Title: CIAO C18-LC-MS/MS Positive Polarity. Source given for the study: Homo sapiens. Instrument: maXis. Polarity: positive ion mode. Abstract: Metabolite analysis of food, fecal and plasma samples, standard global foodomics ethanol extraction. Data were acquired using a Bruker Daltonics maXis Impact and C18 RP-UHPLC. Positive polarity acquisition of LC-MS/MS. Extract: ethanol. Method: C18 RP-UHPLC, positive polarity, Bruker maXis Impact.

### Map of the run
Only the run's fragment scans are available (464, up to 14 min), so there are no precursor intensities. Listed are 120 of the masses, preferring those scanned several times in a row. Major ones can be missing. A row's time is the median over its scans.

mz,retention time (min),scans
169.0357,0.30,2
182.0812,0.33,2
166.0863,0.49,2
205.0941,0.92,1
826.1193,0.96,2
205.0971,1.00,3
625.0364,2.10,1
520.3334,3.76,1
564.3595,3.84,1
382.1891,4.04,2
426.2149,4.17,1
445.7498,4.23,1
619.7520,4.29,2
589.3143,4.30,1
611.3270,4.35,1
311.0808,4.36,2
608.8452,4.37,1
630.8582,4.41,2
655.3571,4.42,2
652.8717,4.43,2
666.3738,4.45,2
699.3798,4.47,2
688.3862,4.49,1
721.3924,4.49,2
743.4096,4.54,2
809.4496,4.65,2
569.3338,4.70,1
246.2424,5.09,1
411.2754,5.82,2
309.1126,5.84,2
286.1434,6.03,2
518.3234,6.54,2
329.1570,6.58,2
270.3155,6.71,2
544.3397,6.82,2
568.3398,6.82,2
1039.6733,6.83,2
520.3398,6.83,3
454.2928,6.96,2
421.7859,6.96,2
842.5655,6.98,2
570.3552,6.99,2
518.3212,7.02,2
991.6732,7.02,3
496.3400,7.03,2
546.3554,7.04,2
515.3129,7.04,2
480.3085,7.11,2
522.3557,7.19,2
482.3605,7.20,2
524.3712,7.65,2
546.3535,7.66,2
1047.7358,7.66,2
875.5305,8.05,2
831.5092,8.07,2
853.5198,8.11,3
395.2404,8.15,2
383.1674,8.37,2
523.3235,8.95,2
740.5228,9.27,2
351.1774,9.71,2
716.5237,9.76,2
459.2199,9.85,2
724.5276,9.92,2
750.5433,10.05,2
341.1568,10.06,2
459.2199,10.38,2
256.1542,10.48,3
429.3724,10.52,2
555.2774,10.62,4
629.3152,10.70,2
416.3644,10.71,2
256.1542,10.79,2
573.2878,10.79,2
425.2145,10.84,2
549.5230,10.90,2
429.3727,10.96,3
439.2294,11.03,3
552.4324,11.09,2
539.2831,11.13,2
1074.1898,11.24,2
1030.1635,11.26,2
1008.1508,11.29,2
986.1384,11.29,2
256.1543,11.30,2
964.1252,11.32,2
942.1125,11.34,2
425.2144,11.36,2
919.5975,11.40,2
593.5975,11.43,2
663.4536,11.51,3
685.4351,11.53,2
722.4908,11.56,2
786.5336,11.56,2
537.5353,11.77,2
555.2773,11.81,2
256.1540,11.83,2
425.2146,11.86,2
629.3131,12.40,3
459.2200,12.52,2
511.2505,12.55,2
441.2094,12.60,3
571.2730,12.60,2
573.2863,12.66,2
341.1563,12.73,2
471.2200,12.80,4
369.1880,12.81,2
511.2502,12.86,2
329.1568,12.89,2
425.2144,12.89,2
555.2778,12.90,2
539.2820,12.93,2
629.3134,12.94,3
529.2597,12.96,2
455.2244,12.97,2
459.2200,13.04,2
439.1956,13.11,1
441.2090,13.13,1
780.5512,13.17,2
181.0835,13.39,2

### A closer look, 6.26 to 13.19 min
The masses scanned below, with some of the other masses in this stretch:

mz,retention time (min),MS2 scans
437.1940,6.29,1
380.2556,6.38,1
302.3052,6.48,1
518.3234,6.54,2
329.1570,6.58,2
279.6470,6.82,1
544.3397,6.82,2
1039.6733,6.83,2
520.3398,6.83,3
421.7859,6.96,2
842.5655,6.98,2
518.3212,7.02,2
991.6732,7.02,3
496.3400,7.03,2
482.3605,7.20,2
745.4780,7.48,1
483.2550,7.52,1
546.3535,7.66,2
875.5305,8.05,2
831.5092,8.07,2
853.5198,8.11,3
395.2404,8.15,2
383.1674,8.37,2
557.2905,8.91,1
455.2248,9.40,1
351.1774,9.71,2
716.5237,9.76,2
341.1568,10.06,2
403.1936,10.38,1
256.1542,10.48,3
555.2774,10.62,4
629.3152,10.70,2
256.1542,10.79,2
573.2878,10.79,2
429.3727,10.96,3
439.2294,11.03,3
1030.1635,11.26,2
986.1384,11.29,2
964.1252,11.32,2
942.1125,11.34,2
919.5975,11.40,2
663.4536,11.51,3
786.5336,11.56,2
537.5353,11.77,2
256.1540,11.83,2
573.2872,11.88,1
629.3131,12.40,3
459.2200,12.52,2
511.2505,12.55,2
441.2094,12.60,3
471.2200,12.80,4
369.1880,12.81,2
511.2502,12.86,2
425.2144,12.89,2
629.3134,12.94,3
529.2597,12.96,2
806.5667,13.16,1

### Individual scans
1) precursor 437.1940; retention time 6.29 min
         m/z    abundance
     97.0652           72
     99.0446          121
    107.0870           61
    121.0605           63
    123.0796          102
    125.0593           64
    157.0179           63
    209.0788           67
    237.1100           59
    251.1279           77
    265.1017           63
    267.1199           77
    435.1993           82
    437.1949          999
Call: Tentative composition C24H30NaO6+. A better scan would help confirm this.
Peaks: 97.0652: C6H9O+; 99.0446: C5H7O2+; 125.0593: C7H9O2+; 251.1279: C14H19O4+ (C10H11NaO2 lost); 265.1017: C21H13+; 267.1199: C12H20NaO5+ (C12H10O lost); 437.1949: C24H30NaO6+ precursor

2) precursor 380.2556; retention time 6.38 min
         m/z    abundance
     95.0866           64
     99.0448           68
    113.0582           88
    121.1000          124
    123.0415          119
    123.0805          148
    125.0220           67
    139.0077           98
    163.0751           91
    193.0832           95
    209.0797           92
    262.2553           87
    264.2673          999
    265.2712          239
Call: The ion is C18H39NO5P+.

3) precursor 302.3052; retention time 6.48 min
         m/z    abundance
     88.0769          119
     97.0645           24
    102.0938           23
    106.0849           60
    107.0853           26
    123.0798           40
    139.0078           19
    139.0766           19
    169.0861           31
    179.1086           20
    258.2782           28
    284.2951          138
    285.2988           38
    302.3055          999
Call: The ion is C18H40NO2+.

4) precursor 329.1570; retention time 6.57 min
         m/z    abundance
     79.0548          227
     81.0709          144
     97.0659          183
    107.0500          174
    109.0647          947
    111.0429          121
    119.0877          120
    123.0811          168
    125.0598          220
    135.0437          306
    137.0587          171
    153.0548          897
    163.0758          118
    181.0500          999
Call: Tentative composition C14H26NaO7+. This spectrum alone may not be enough to confirm it.
Peaks: 79.0548: C6H7+; 81.0709: C6H9+; 107.0500: C7H7O+; 109.0647: C7H9O+; 125.0598: C7H9O2+; 135.0437: C8H7O2+; 153.0548: C8H9O3+; 163.0758: C10H11O2+

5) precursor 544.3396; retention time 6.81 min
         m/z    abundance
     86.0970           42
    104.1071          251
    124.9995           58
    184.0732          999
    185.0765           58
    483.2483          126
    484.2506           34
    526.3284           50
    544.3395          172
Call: Probably LPC 20:4, C28H50NO7P, as [M+H]+.
Peaks: 86.0970: C5H12N+; 104.1071: C5H14NO+; 124.9995: C2H6O4P+; 184.0732: C5H15NO4P+; 526.3284: C28H49NO6P+ (H2O lost); 544.3395: C28H51NO7P+ precursor

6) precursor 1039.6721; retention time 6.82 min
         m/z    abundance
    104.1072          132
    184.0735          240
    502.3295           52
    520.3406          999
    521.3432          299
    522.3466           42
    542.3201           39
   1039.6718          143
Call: Tentative composition C52H101N2O14P2+. Much of the strong signal is not assigned to this ion.

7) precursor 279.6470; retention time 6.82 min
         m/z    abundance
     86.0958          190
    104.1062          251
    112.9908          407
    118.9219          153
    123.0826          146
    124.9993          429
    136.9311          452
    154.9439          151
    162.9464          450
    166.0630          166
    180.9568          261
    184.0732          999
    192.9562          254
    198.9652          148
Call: Formula: undetermined. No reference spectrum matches.

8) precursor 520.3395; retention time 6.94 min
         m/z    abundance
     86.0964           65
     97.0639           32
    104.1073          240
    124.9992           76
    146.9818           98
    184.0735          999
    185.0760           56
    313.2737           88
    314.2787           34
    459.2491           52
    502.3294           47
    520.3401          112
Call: Tentatively the lipid LPC 18:2 (C26H50NO7P, [M+H]+).
Peaks: 86.0964: C5H12N+; 104.1073: C5H14NO+; 124.9992: C2H6O4P+; 184.0735: C5H15NO4P+; 313.2737: C19H37O3+; 502.3294: C26H49NO6P+ (H2O lost); 520.3401: C26H51NO7P+ precursor

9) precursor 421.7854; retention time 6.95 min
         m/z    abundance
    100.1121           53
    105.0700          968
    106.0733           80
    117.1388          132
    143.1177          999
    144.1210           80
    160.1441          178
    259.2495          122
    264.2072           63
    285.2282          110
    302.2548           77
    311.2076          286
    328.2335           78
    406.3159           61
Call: By mass alone: 160.1441 C7H18N3O+, 143.1177 C7H15N2O+, 117.1388 C6H17N2+, 105.0700 C8H9+, 100.1121 C6H14N+. Formula: undetermined. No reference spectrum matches.

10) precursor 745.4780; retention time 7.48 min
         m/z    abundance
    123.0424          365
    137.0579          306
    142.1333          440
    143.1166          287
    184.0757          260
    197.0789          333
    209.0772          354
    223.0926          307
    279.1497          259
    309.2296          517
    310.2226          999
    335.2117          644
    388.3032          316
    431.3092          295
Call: Tentative composition C41H71NaO8P+. This ion alone may not settle the call.

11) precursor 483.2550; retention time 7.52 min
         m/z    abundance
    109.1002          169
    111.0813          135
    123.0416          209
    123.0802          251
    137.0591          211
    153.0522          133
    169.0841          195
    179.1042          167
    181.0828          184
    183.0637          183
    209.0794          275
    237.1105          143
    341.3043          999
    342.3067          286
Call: Formula: undetermined. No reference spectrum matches.

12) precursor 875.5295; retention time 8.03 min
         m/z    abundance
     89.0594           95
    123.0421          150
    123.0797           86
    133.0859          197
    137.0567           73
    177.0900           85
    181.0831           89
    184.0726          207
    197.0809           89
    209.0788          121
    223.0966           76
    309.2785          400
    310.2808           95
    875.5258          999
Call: By mass alone: 133.0859 C6H13O3+, 89.0594 C4H9O2+. Formula: undetermined. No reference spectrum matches.

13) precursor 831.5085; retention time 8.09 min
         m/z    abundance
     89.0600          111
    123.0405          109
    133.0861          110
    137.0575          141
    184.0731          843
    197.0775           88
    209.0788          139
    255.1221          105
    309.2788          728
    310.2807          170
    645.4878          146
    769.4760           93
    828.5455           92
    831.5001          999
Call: By mass alone: 133.0861 C6H13O3+, 89.0600 C4H9O2+. Formula: undetermined. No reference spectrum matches.

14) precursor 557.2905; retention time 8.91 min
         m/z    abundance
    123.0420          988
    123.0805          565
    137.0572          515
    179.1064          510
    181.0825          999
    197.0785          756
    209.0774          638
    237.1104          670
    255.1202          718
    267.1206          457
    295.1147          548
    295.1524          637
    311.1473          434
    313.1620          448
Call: Formula: undetermined. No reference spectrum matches.

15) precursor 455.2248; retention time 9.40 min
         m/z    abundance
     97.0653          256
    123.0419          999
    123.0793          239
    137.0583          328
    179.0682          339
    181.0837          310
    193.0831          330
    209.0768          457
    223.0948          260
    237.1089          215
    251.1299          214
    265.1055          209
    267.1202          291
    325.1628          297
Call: C21H36NaO9+; most likely C21H36O9 as [M+Na]+. No structure assigned. A better scan would help confirm this.
Peaks: 97.0653: C6H9O+; 179.0682: C8H12NaO3+; 193.0831: C9H14NaO3+; 223.0948: C10H16NaO4+; 265.1055: C12H18NaO5+ (C9H18O4 lost); 267.1202: C12H20NaO5+ (C9H16O4 lost); 325.1628: C15H26NaO6+ (C6H10O3 lost)

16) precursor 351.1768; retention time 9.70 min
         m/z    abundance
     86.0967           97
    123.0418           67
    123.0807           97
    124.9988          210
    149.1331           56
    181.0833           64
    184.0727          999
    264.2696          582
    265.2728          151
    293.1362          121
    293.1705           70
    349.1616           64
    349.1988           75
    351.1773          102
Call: By mass alone: 149.1331 C11H17+, 86.0967 C5H12N+. Formula: undetermined. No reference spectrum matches.

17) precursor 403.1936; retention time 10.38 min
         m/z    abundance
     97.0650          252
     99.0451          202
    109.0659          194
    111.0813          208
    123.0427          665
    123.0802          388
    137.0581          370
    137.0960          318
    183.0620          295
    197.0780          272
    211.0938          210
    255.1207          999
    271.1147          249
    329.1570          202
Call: Tentative composition C17H32NaO9+. This ion alone may not settle the call.
Peaks: 97.0650: C6H9O+; 99.0451: C5H7O2+; 109.0659: C7H9O+; 111.0813: C7H11O+; 137.0960: C9H13O+; 183.0620: C7H12NaO4+; 211.0938: C9H16NaO4+ (C8H16O5 lost); 271.1147: C11H20NaO6+ (C6H12O3 lost); 329.1570: C14H26NaO7+ (C3H6O2 lost)

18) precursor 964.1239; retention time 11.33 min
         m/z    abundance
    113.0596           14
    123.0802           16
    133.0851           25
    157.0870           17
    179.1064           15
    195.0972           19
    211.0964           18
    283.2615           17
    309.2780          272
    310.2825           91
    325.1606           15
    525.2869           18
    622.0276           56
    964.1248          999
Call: By mass alone: 113.0596 C6H9O2+. Formula: undetermined. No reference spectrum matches.

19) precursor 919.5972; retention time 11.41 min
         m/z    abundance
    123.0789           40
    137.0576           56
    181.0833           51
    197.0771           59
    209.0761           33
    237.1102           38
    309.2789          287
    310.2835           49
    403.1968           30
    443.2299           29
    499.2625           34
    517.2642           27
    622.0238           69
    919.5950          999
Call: Formula: undetermined. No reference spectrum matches.

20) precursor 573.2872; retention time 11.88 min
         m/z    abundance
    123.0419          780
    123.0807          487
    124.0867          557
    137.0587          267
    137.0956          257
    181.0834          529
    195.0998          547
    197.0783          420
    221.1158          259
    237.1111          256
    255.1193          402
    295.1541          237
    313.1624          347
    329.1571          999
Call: By mass alone: 124.0867 C6H10N3+. Formula: undetermined. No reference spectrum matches.

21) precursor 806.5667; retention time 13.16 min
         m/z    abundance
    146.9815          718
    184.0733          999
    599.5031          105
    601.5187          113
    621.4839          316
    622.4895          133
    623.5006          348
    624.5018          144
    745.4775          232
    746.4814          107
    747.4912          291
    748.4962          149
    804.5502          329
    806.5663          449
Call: The ion is C46H81NO8P+. A better scan would help confirm this.

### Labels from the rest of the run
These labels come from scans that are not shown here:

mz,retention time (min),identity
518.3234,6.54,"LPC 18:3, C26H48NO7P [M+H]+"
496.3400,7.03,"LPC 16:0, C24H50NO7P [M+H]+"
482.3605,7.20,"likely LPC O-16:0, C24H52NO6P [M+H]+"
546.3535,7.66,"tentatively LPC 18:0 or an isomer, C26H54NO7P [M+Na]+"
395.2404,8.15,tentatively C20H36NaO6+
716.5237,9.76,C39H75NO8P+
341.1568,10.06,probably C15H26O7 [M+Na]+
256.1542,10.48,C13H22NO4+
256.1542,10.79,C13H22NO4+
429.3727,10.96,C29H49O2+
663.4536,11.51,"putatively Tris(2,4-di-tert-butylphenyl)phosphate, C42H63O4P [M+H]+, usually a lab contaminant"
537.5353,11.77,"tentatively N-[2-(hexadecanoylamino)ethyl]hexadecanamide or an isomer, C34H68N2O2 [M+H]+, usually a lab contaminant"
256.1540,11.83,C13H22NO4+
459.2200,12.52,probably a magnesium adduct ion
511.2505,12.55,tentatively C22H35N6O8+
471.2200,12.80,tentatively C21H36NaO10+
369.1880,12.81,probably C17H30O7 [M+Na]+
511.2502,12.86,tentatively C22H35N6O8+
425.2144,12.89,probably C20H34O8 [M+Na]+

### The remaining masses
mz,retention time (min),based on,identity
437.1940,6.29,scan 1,tentatively C24H30NaO6+
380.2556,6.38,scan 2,probably C18H39NO5P+
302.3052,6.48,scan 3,probably C18H40NO2+
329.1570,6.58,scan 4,tentatively C14H26NaO7+
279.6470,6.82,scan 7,unlabelled
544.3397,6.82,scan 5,"likely LPC 20:4, C28H50NO7P [M+H]+"
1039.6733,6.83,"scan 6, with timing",probably [2M+H]+ of the molecule that gives 520.3398 (tentatively LPC 18:2)
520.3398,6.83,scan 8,"tentatively LPC 18:2, C26H50NO7P [M+H]+"
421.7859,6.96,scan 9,unlabelled
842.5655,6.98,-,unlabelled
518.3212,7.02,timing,probably [M+Na]+ of the molecule that gives 496.3400 (LPC 16:0)
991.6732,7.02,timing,probably [2M+H]+ of the molecule that gives 496.3400 (LPC 16:0)
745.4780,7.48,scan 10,tentatively C41H71NaO8P+
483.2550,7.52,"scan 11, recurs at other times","unlabelled (perhaps background, or a peak's tail)"
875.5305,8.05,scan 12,unlabelled
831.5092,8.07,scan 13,unlabelled
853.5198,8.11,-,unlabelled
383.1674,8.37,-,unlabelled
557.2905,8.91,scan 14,unlabelled
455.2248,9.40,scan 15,probably C21H36O9 [M+Na]+
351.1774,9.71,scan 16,unlabelled
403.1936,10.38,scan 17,tentatively C17H32NaO9+
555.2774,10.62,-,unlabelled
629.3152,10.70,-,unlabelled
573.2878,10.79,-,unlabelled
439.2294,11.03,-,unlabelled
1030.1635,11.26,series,"likely a PEG-type polymer or detergent, one of a series with steps of C2H4O"
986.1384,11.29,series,"likely a PEG-type polymer or detergent, one of a series with steps of C2H4O"
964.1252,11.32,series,"likely a PEG-type polymer or detergent, one of a series with steps of C2H4O"
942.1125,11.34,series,"likely a PEG-type polymer or detergent, one of a series with steps of C2H4O"
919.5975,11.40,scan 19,unlabelled
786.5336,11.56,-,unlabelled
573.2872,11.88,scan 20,unlabelled
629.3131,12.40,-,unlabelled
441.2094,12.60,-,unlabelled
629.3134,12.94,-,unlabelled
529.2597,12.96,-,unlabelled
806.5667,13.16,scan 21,probably C46H81NO8P+

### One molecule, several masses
- At 6.83 min, 2 masses probably come from one molecule, tentatively LPC 18:2 (C26H50NO7P): 520.3398 [M+H]+ and 1039.6733 [2M+H]+.
- At 7.03 min, 3 masses probably come from one molecule, LPC 16:0 (C24H50NO7P): 496.3400 [M+H]+, 518.3212 [M+Na]+ and 991.6732 [2M+H]+.